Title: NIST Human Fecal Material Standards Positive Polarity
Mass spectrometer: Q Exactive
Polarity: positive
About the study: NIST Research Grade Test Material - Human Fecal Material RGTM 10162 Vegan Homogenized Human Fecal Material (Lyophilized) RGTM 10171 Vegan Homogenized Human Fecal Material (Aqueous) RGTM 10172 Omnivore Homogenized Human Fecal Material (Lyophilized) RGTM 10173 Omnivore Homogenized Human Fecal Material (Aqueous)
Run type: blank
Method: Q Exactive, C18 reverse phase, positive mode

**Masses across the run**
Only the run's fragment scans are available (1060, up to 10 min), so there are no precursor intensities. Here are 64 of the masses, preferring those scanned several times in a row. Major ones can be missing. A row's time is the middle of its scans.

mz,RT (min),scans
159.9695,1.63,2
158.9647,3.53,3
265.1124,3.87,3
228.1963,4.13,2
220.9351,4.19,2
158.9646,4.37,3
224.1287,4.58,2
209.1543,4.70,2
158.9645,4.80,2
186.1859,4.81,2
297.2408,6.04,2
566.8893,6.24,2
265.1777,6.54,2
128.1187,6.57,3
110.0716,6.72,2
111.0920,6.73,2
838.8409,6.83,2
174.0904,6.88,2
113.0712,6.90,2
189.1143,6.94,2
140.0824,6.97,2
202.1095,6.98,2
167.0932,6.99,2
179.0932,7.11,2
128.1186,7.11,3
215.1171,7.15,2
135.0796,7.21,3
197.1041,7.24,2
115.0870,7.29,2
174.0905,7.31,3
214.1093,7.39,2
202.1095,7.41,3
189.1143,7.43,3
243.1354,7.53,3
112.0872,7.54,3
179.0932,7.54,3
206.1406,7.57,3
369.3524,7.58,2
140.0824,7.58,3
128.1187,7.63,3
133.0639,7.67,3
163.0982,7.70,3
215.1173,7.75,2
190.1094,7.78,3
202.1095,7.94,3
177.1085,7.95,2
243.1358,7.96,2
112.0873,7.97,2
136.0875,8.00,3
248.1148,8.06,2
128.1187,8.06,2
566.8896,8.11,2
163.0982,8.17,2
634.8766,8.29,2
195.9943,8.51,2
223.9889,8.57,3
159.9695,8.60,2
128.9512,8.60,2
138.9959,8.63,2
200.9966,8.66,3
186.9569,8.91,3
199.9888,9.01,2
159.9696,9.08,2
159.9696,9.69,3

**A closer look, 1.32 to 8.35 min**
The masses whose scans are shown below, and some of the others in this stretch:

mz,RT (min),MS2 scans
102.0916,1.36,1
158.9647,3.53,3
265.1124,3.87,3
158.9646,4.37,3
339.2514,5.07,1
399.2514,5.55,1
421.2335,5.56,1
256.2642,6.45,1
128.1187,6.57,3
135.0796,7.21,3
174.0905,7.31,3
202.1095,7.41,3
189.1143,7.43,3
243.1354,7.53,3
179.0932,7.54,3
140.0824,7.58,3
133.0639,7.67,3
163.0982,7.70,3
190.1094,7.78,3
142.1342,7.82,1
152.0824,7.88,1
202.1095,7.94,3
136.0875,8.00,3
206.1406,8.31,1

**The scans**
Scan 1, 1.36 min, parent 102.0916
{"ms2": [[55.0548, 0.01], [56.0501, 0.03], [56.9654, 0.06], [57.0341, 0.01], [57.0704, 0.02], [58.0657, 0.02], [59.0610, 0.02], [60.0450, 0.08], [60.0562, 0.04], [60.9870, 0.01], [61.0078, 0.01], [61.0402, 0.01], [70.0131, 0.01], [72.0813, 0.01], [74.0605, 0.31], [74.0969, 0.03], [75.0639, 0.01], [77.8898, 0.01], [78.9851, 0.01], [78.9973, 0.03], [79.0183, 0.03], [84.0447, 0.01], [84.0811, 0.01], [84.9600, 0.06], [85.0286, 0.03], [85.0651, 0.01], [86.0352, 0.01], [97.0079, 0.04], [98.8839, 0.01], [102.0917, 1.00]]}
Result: Ion formula C5H12NO+; adduct and structure open. (p = 0.96).
Assigned peaks:
  56.0501 = C3H6N+ (loss of C2H6O)
  57.0704 = C4H9+ (loss of CH3NO)
  58.0657 = C3H8N+ (loss of C2H4O)
  60.0450 = C2H6NO+ (loss of C3H6)
  74.0605 = C3H8NO+ (loss of C2H4)
  74.0969 = C4H12N+ (loss of CO)
  102.0917 = C5H12NO+ (precursor)

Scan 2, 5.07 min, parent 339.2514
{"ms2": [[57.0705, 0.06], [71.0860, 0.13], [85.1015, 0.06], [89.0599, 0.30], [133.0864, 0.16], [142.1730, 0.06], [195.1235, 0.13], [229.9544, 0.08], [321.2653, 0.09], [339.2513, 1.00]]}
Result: C18H36NaO4+; most likely C18H36O4 as [M+Na]+. No structure assigned. (p = 0.97).
Assigned peaks:
  57.0705 = C4H9+
  71.0860 = C5H11+
  85.1015 = C6H13+
  339.2513 = C18H36NaO4+ (precursor)

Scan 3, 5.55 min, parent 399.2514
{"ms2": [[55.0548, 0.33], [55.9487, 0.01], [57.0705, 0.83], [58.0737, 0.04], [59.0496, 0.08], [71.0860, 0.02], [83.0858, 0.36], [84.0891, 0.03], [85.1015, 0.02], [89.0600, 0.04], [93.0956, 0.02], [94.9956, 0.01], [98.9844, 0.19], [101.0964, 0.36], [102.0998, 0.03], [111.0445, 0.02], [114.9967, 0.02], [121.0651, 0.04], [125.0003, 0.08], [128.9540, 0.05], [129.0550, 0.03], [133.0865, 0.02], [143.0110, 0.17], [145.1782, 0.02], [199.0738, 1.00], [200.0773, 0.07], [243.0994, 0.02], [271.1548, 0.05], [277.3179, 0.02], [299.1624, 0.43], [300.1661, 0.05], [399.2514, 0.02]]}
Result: Ion formula C18H40O7P+; adduct and structure open. (p = 1.00).
Assigned peaks:
  55.0548 = C4H7+
  57.0705 = C4H9+
  59.0496 = C3H7O+
  83.0858 = C6H11+
  98.9844 = H4O4P+
  101.0964 = C6H13O+
  125.0003 = C2H6O4P+
  143.0110 = C2H8O5P+
  199.0738 = C6H16O5P+
  299.1624 = C12H28O6P+ (loss of C6H12O)
  399.2514 = C18H40O7P+ (precursor)

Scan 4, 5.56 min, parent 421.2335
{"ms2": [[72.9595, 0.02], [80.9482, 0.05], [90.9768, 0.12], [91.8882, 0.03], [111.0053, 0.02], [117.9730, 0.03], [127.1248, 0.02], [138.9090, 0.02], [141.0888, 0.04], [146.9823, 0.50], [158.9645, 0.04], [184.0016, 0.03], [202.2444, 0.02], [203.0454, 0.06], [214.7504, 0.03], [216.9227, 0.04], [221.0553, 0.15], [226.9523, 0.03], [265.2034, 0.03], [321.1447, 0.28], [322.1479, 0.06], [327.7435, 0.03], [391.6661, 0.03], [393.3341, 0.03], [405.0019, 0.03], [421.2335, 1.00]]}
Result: [M+Na]+ of C18H39O7P; probably Tri(butoxyethyl)phosphate, CCCCOCCOP(=O)(OCCOCCCC)OCCOCCCC or a near isomer. This scan alone may not settle the call. (p = 0.77).
Assigned peaks:
  141.0888 = C6H14NaO2+
  146.9823 = C2H5NaO4P+
  203.0454 = C6H13NaO4P+
  221.0553 = C6H15NaO5P+
  321.1447 = C12H27NaO6P+ (loss of C6H12O)
  421.2335 = C18H39NaO7P+ (precursor)
Possible structures for C18H39O7P [M+Na]+ (probability):
  0.42 Tri(butoxyethyl)phosphate, CCCCOCCOP(=O)(OCCOCCCC)OCCOCCCC
  0.58 none of these

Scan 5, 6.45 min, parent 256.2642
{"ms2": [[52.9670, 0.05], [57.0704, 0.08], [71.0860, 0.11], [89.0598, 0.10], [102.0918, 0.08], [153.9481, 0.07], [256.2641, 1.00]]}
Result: Ion formula C16H34NO+; adduct and structure open. (p = 0.98).
Assigned peaks:
  57.0704 = C4H9+ (loss of C12H25NO)
  71.0860 = C5H11+ (loss of C11H23NO)
  102.0918 = C5H12NO+ (loss of C11H22)
  256.2641 = C16H34NO+ (precursor)
Possible structures for C16H33NO [M+H]+ (probability):
  0.20 N-(9-methyldecyl)pentanamide, CCCCC(=O)NCCCCCCCCC(C)C
  0.11 Palmitamide, CCCCCCCCCCCCCCCC(N)=O
  0.09 N-undecylpentanamide, CCCCCCCCCCCNC(=O)CCCC
  0.07 3-methyl-N-(9-methyldecyl)butanamide, CC(C)CCCCCCCCNC(=O)CC(C)C
  0.53 none of these

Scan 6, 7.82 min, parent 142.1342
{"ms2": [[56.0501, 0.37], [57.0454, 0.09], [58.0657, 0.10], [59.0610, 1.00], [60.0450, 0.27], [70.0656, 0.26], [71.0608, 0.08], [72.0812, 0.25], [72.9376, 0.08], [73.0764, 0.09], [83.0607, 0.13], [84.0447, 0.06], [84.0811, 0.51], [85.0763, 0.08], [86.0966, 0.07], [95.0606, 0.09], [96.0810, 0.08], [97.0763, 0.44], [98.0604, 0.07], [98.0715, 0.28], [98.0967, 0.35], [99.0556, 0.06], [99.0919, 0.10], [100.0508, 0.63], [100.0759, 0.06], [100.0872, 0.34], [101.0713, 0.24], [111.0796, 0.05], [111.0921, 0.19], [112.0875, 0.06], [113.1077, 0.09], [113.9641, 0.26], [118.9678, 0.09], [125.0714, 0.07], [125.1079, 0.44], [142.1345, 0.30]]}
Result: Ion formula C7H16N3+; adduct and structure open. (p = 0.96).
Assigned peaks:
  56.0501 = C3H6N+ (loss of C4H10N2)
  57.0454 = C2H5N2+ (loss of C5H11N)
  58.0657 = C3H8N+ (loss of C4H8N2)
  59.0610 = C2H7N2+ (loss of C5H9N)
  70.0656 = C4H8N+ (loss of C3H8N2)
  71.0608 = C3H7N2+ (loss of C4H9N)
  72.0812 = C4H10N+ (loss of C3H6N2)
  73.0764 = C3H9N2+ (loss of C4H7N)
  83.0607 = C4H7N2+ (loss of C3H9N)
  84.0811 = C5H10N+ (loss of C2H6N2)
  85.0763 = C4H9N2+ (loss of C3H7N)
  86.0966 = C5H12N+ (loss of C2H4N2)
  96.0810 = C6H10N+ (loss of CH6N2)
  97.0763 = C5H9N2+ (loss of C2H7N)
  98.0715 = C4H8N3+ (loss of C3H8)
  98.0967 = C6H12N+ (loss of CH4N2)
  99.0919 = C5H11N2+ (loss of C2H5N)
  100.0872 = C4H10N3+ (loss of C3H6)
  111.0921 = C6H11N2+ (loss of CH5N)
  112.0875 = C5H10N3+ (loss of C2H6)
  113.1077 = C6H13N2+ (loss of CH3N)
  125.1079 = C7H13N2+ (loss of NH3)
  142.1345 = C7H16N3+ (precursor)

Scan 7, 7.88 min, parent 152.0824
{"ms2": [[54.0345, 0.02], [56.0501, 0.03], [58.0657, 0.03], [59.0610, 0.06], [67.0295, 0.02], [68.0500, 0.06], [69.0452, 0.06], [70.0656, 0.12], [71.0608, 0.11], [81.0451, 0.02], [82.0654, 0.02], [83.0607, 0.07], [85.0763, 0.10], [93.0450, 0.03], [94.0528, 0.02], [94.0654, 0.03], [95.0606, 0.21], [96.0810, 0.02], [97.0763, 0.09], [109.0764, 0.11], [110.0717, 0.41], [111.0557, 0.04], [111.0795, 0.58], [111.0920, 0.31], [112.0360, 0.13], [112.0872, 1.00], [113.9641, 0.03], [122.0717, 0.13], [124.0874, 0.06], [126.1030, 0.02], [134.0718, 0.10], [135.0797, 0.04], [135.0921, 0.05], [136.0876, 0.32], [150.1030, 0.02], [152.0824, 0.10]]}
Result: Ion formula C7H10N3O+; adduct and structure open. (p = 1.00).
Assigned peaks:
  59.0610 = C2H7N2+ (loss of C5H3NO)
  68.0500 = C4H6N+ (loss of C3H4N2O)
  69.0452 = C3H5N2+ (loss of C4H5NO)
  70.0656 = C4H8N+ (loss of C3H2N2O)
  71.0608 = C3H7N2+ (loss of C4H3NO)
  83.0607 = C4H7N2+ (loss of C3H3NO)
  85.0763 = C4H9N2+ (loss of C3HNO)
  95.0606 = C5H7N2+ (loss of C2H3NO)
  97.0763 = C5H9N2+ (loss of C2HNO)
  109.0764 = C6H9N2+ (loss of HNCO)
  110.0717 = C5H8N3+ (loss of C2H2O)
  122.0717 = C6H8N3+ (loss of CH2O)
  124.0874 = C6H10N3+ (loss of CO)
  134.0718 = C7H8N3+ (loss of H2O)
  152.0824 = C7H10N3O+ (precursor)

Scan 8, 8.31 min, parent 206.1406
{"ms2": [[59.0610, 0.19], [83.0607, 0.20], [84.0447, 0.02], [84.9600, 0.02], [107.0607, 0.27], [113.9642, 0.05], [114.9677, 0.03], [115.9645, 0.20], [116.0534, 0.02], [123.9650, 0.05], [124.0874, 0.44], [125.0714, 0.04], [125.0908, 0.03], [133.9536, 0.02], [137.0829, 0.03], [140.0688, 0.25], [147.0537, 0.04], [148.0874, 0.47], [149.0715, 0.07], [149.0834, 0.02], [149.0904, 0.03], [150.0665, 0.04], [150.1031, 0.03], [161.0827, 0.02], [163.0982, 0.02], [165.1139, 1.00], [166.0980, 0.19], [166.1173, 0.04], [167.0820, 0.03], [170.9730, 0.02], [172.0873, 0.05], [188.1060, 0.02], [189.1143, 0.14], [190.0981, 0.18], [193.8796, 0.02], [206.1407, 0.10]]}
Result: Ion formula C10H16N5+; adduct and structure open. (p = 1.00).
Assigned peaks:
  59.0610 = C2H7N2+ (loss of C8H9N3)
  83.0607 = C4H7N2+ (loss of C6H9N3)
  107.0607 = C6H7N2+ (loss of C4H9N3)
  124.0874 = C6H10N3+ (loss of C4H6N2)
  148.0874 = C8H10N3+ (loss of C2H6N2)
  165.1139 = C8H13N4+ (loss of C2H3N)
  189.1143 = C10H13N4+ (loss of NH3)
  206.1407 = C10H16N5+ (precursor)

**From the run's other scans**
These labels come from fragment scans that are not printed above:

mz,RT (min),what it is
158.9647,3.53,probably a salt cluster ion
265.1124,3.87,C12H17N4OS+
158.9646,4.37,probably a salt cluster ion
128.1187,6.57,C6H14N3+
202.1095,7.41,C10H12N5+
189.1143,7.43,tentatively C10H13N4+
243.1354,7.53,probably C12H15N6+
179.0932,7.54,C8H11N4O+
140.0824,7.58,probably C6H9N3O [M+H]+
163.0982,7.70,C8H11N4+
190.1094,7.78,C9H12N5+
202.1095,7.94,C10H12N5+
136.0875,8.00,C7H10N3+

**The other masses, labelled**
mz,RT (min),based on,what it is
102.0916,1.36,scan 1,C5H12NO+
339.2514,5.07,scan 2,probably C18H36O4 [M+Na]+
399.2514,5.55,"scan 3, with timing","probably [M+H]+ of the molecule that gives 421.2335 (likely Tri(butoxyethyl)phosphate or an isomer), usually a lab contaminant"
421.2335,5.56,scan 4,"likely Tri(butoxyethyl)phosphate or an isomer, C18H39O7P [M+Na]+, usually a lab contaminant"
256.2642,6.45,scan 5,C16H34NO+
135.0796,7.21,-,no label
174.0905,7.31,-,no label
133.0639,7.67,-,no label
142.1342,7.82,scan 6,C7H16N3+
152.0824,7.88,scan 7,C7H10N3O+
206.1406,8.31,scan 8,C10H16N5+

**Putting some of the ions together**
- At 5.56 min, 2 masses probably come from one molecule, likely Tri(butoxyethyl)phosphate or an isomer (C18H39O7P), usually a lab contaminant: 421.2335 [M+Na]+ and 399.2514 [M+H]+.